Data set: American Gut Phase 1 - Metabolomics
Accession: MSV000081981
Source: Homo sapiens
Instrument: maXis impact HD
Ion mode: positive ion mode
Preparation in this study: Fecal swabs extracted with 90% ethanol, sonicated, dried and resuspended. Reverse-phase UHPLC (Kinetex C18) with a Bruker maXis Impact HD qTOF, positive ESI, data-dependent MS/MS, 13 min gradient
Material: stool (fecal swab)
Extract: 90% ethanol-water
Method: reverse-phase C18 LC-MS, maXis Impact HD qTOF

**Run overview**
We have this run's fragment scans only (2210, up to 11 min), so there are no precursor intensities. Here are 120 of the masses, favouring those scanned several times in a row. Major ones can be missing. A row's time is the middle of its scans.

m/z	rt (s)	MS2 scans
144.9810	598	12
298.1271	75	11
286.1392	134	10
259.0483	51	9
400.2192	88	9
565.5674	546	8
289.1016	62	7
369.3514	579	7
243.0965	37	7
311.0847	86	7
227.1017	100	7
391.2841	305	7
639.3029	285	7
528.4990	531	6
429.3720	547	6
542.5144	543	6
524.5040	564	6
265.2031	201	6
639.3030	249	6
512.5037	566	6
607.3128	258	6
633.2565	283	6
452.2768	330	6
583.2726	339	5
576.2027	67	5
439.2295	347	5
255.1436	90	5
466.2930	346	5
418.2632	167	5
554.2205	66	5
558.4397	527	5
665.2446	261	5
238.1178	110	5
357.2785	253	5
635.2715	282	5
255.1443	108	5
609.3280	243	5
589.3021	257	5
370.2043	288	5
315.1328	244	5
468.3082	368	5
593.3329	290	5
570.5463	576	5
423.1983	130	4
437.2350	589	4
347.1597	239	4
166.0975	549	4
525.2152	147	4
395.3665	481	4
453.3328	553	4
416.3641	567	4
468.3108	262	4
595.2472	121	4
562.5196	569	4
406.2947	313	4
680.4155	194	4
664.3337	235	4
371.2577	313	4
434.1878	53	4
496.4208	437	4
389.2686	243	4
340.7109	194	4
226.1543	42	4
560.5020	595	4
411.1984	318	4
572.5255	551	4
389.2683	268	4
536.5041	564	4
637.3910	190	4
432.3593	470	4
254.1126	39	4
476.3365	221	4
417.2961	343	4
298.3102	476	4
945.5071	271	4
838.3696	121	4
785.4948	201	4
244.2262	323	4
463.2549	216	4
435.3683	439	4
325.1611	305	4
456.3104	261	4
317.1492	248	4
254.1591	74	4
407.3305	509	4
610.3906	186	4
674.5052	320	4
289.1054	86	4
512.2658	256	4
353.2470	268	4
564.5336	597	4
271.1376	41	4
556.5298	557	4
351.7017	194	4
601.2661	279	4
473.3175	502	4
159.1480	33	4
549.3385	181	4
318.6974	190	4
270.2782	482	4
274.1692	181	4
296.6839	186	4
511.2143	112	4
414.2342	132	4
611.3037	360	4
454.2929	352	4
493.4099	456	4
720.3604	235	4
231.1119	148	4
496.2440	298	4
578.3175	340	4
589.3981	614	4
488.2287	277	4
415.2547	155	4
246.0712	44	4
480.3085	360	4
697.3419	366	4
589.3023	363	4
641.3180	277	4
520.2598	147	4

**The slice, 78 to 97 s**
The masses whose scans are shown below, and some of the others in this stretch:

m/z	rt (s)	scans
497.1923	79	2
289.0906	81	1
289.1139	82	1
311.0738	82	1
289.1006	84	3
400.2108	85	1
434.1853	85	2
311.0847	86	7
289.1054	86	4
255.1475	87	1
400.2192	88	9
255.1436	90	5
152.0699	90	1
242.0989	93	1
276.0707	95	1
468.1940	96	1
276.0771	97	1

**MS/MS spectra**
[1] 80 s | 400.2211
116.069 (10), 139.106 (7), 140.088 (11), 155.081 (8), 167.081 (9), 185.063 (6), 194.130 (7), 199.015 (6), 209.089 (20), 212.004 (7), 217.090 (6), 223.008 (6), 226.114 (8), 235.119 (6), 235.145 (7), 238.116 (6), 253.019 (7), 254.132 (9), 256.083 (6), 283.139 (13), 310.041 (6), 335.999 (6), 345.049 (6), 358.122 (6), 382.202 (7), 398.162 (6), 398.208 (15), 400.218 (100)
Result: Tentative composition C20H31N3NaO4+. This ion alone may not settle the call. Confidence 0.67.
Assigned peaks: m/z 116.069 C5H10NO2+ | m/z 155.081 C7H11N2O2+ | m/z 194.130 C12H18O2+• | m/z 226.114 C8H17N3NaO3+ | m/z 235.119 C14H16N2Na+ | m/z 283.139 C15H20N2NaO2+ | m/z 400.218 C20H31N3NaO4+ (precursor)

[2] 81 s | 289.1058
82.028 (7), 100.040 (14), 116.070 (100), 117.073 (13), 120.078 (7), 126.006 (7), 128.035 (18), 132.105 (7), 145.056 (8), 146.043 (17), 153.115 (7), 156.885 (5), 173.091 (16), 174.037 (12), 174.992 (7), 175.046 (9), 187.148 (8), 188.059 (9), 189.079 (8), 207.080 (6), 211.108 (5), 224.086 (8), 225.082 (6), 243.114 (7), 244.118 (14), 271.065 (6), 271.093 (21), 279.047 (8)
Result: Losses from the precursor: H2O to 271.093. Fragments with one fitting formula: 116.070 C5H10NO2+, 100.040 C4H6NO2+, 82.028 C4H4NO+. Formula: undetermined. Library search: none.

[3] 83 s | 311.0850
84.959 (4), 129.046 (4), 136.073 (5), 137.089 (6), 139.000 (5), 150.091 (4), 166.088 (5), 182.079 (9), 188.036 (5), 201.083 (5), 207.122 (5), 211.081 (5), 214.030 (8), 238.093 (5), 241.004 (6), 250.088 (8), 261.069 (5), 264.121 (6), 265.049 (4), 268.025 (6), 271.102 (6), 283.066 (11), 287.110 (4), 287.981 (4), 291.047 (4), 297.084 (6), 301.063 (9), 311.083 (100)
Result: Tentative composition C11H16N2NaO7+. This ion alone may not settle the call.

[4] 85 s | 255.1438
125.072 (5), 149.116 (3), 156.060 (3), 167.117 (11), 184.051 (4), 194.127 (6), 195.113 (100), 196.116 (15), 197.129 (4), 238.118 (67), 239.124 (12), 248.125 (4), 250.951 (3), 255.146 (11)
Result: Ion C11H19N4O3+, likely [M+H]+ of C11H18N4O3; structure open. Confidence 0.75.
Possible structures for C11H18N4O3 [M+H]+ (probability): NC(=O)NCCCC1NC(=O)C2CCCN2C1=O (in silico) (0.22) | none of these (0.78)
Assigned peaks: m/z 167.117 C9H15N2O+ (loss of C2H4N2O2) | m/z 194.127 C10H16N3O+ (loss of CH3NO2) | m/z 195.113 C10H15N2O2+ (loss of CH4N2O) | m/z 238.118 C11H16N3O3+ (loss of NH3) | m/z 255.146 C11H19N4O3+ (precursor)

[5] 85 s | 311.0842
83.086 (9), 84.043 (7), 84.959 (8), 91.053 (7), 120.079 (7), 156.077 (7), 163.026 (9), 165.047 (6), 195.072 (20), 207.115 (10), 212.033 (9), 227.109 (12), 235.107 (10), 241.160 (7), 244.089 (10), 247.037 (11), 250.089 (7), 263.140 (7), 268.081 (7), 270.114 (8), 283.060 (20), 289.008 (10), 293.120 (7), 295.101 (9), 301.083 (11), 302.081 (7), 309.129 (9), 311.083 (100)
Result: Fragments with one fitting formula: 83.086 C6H11+. Formula: undetermined. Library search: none.

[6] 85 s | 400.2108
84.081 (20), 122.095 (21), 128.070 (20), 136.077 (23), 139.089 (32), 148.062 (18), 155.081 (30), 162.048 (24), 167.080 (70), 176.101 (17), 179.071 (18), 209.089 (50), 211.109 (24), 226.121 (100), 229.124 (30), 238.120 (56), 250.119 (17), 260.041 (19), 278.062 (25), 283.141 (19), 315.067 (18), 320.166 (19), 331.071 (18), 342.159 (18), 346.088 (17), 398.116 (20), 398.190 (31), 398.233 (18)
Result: Fragments with one fitting formula: 84.081 C5H10N+. Formula: undetermined. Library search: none.

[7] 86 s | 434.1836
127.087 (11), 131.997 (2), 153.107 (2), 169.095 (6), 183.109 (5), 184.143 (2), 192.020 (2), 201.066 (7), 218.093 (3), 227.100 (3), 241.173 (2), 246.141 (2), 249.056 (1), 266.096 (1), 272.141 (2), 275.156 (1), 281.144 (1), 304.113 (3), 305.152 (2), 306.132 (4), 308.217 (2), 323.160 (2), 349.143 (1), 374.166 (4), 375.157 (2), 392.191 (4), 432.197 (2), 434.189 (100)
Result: Fragments with one fitting formula: 127.087 C6H11N2O+. Formula: undetermined. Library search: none.

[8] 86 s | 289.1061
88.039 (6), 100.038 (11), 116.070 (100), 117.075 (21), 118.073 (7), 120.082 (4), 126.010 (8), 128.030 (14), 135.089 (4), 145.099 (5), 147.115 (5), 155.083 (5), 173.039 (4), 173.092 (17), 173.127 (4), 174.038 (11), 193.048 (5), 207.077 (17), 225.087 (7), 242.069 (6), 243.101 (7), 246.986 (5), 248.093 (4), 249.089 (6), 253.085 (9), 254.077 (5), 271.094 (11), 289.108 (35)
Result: Losses from the precursor: H2O to 271.094. Fragments with one fitting formula: 116.070 C5H10NO2+, 88.039 C3H6NO2+. Formula: undetermined. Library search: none.

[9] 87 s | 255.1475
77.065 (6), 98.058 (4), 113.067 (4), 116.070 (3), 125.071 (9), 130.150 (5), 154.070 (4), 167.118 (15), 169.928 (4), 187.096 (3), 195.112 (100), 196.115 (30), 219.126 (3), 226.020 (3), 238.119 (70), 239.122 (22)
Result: Losses from the precursor: NH3 to 238.119. Fragments with one fitting formula: 167.118 C9H15N2O+, 125.071 C6H9N2O+. Formula candidates: C14H20N2NaO+, score 0.08. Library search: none.

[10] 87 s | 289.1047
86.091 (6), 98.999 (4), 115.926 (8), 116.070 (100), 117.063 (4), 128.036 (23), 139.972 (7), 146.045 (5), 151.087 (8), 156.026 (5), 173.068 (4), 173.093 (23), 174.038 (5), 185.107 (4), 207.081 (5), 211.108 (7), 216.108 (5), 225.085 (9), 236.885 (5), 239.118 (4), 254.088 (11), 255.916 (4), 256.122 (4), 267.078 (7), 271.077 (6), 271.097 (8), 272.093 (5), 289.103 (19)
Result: Tentative composition C11H17N2O7+. A better scan would help confirm this. Confidence 0.74.
Assigned peaks: m/z 116.070 C5H10NO2+ | m/z 146.045 C5H8NO4+ | m/z 174.038 C6H8NO5+ | m/z 225.085 C10H13N2O4+ (loss of CH2O2 + H2O) | m/z 254.088 C11H14N2O5+• | m/z 289.103 C11H17N2O7+ (precursor)

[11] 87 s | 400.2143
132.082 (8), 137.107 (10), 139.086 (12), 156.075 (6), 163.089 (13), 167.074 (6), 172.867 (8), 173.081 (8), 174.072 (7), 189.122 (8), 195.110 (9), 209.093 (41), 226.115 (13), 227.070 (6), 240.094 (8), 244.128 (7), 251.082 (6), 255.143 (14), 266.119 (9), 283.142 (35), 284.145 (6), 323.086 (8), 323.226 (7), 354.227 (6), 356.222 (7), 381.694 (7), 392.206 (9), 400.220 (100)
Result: Losses from the precursor: CO2 to 356.222. Fragments with one fitting formula: 137.107 C8H13N2+. Formula: undetermined. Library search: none.

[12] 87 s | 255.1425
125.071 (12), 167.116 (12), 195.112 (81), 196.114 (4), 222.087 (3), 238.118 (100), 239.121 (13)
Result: Ion C11H19N4O3+, likely [M+H]+ of C11H18N4O3; structure open. Confidence 0.76.
Possible structures for C11H18N4O3 [M+H]+ (probability): NC(=O)NCCCC1NC(=O)C2CCCN2C1=O (in silico) (0.22) | none of these (0.78)
Assigned peaks: m/z 125.071 C6H9N2O+ | m/z 167.116 C9H15N2O+ (loss of C2H4N2O2) | m/z 195.112 C10H15N2O2+ (loss of CH4N2O) | m/z 238.118 C11H16N3O3+ (loss of NH3)

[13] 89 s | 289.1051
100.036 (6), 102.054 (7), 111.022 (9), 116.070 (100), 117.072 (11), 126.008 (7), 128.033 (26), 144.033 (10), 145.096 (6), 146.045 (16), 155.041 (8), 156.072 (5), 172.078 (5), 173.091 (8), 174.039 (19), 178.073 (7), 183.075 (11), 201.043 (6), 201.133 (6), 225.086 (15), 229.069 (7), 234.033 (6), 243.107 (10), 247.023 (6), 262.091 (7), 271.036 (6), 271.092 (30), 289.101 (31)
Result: Tentative composition C11H17N2O7+. A better scan would help confirm this. Confidence 0.66.
Assigned peaks: m/z 102.054 C4H8NO2+ | m/z 116.070 C5H10NO2+ | m/z 128.033 C5H6NO3+ | m/z 145.096 C6H13N2O2+ | m/z 146.045 C5H8NO4+ | m/z 173.091 C7H13N2O3+ | m/z 174.039 C6H8NO5+ | m/z 183.075 C8H11N2O3+ | m/z 225.086 C10H13N2O4+ (loss of CH2O2 + H2O) | m/z 229.069 C10H13O6+ (loss of CH4N2O) | m/z 262.091 C10H16NO7+ (loss of HCN) | m/z 271.092 C11H15N2O6+ (loss of H2O) | m/z 289.101 C11H17N2O7+ (precursor)

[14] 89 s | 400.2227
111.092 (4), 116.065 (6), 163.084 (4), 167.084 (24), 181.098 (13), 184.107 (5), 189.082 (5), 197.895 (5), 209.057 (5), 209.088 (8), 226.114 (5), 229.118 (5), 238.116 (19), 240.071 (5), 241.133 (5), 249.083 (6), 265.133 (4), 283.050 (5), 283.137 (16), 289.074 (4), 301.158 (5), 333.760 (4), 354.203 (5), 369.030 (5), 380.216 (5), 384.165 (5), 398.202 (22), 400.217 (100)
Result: Losses from the precursor: HF to 380.216. Fragments with one fitting formula: 111.092 C6H11N2+. Formula: undetermined. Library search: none.

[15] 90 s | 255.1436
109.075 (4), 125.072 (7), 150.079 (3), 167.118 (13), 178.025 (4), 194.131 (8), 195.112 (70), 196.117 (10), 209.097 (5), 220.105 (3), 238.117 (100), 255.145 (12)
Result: Ion C11H19N4O3+, likely [M+H]+ of C11H18N4O3; structure open. Confidence 0.76.
Possible structures for C11H18N4O3 [M+H]+ (probability): NC(=O)NCCCC1NC(=O)C2CCCN2C1=O (in silico) (0.22) | none of these (0.78)
Assigned peaks: m/z 167.118 C9H15N2O+ (loss of C2H4N2O2) | m/z 195.112 C10H15N2O2+ (loss of CH4N2O) | m/z 238.117 C11H16N3O3+ (loss of NH3) | m/z 255.145 C11H19N4O3+ (precursor)

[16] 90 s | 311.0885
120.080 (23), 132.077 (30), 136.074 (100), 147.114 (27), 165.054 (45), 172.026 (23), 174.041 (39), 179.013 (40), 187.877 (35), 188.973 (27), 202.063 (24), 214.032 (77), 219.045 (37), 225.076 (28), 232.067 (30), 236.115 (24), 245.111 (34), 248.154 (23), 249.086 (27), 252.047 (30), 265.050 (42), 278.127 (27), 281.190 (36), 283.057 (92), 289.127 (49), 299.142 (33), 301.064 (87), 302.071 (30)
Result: Losses from the precursor: C2H4 to 283.057. Fragments with one fitting formula: 120.080 C8H10N+. Formula: undetermined. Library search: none.

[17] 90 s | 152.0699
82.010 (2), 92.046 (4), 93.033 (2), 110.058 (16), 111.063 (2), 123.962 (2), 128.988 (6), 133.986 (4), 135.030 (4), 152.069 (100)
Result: Tentative composition C8H10NO2+. A better scan would help confirm this.

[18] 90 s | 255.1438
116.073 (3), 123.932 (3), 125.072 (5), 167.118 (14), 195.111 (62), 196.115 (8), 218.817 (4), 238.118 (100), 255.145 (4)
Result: Ion formula C11H19N4O3+; adduct and structure open. A better scan would help confirm this. Confidence 0.93.
Possible structures for C11H18N4O3 [M+H]+ (probability): NC(=O)NCCCC1NC(=O)C2CCCN2C1=O (in silico) (0.18) | none of these (0.82)
Assigned peaks: m/z 195.111 C10H15N2O2+ (loss of CH4N2O) | m/z 238.118 C11H16N3O3+ (loss of NH3) | m/z 255.145 C11H19N4O3+ (precursor)

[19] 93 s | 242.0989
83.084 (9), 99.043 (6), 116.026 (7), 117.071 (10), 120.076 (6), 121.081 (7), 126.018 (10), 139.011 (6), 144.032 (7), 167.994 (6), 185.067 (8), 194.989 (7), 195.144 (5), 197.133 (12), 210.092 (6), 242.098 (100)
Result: Tentative composition C9H17NNaO5+. This ion alone may not settle the call.

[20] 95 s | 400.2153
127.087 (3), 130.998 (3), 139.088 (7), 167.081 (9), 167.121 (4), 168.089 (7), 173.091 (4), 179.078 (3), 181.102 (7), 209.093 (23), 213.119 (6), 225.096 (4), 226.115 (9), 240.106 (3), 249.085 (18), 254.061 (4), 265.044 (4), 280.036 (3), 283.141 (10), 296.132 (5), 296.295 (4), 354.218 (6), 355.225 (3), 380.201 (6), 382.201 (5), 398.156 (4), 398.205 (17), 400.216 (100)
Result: Losses from the precursor: H2O to 382.201. Fragments with one fitting formula: 127.087 C6H11N2O+. Formula: undetermined. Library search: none.

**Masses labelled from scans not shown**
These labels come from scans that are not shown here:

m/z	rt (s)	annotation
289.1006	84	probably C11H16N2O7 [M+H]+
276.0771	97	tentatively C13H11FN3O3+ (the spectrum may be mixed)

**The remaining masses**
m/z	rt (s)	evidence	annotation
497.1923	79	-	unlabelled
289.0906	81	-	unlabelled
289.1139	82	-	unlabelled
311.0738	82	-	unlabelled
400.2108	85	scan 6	unlabelled
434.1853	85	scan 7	unlabelled
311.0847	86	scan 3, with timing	probably [M+Na]+ of the molecule that gives 289.1006 (C11H16N2O7)
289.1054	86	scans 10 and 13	tentatively C11H17N2O7+
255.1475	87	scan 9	unlabelled
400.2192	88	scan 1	tentatively C20H31N3NaO4+
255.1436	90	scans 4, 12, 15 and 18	probably C11H18N4O3 [M+H]+
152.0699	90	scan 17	tentatively C8H10NO2+
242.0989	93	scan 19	tentatively C9H17NNaO5+
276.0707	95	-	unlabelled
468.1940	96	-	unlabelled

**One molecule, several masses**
- At 84 s, 2 masses probably come from one molecule, C11H16N2O7: 289.1006 [M+H]+ and 311.0847 [M+Na]+.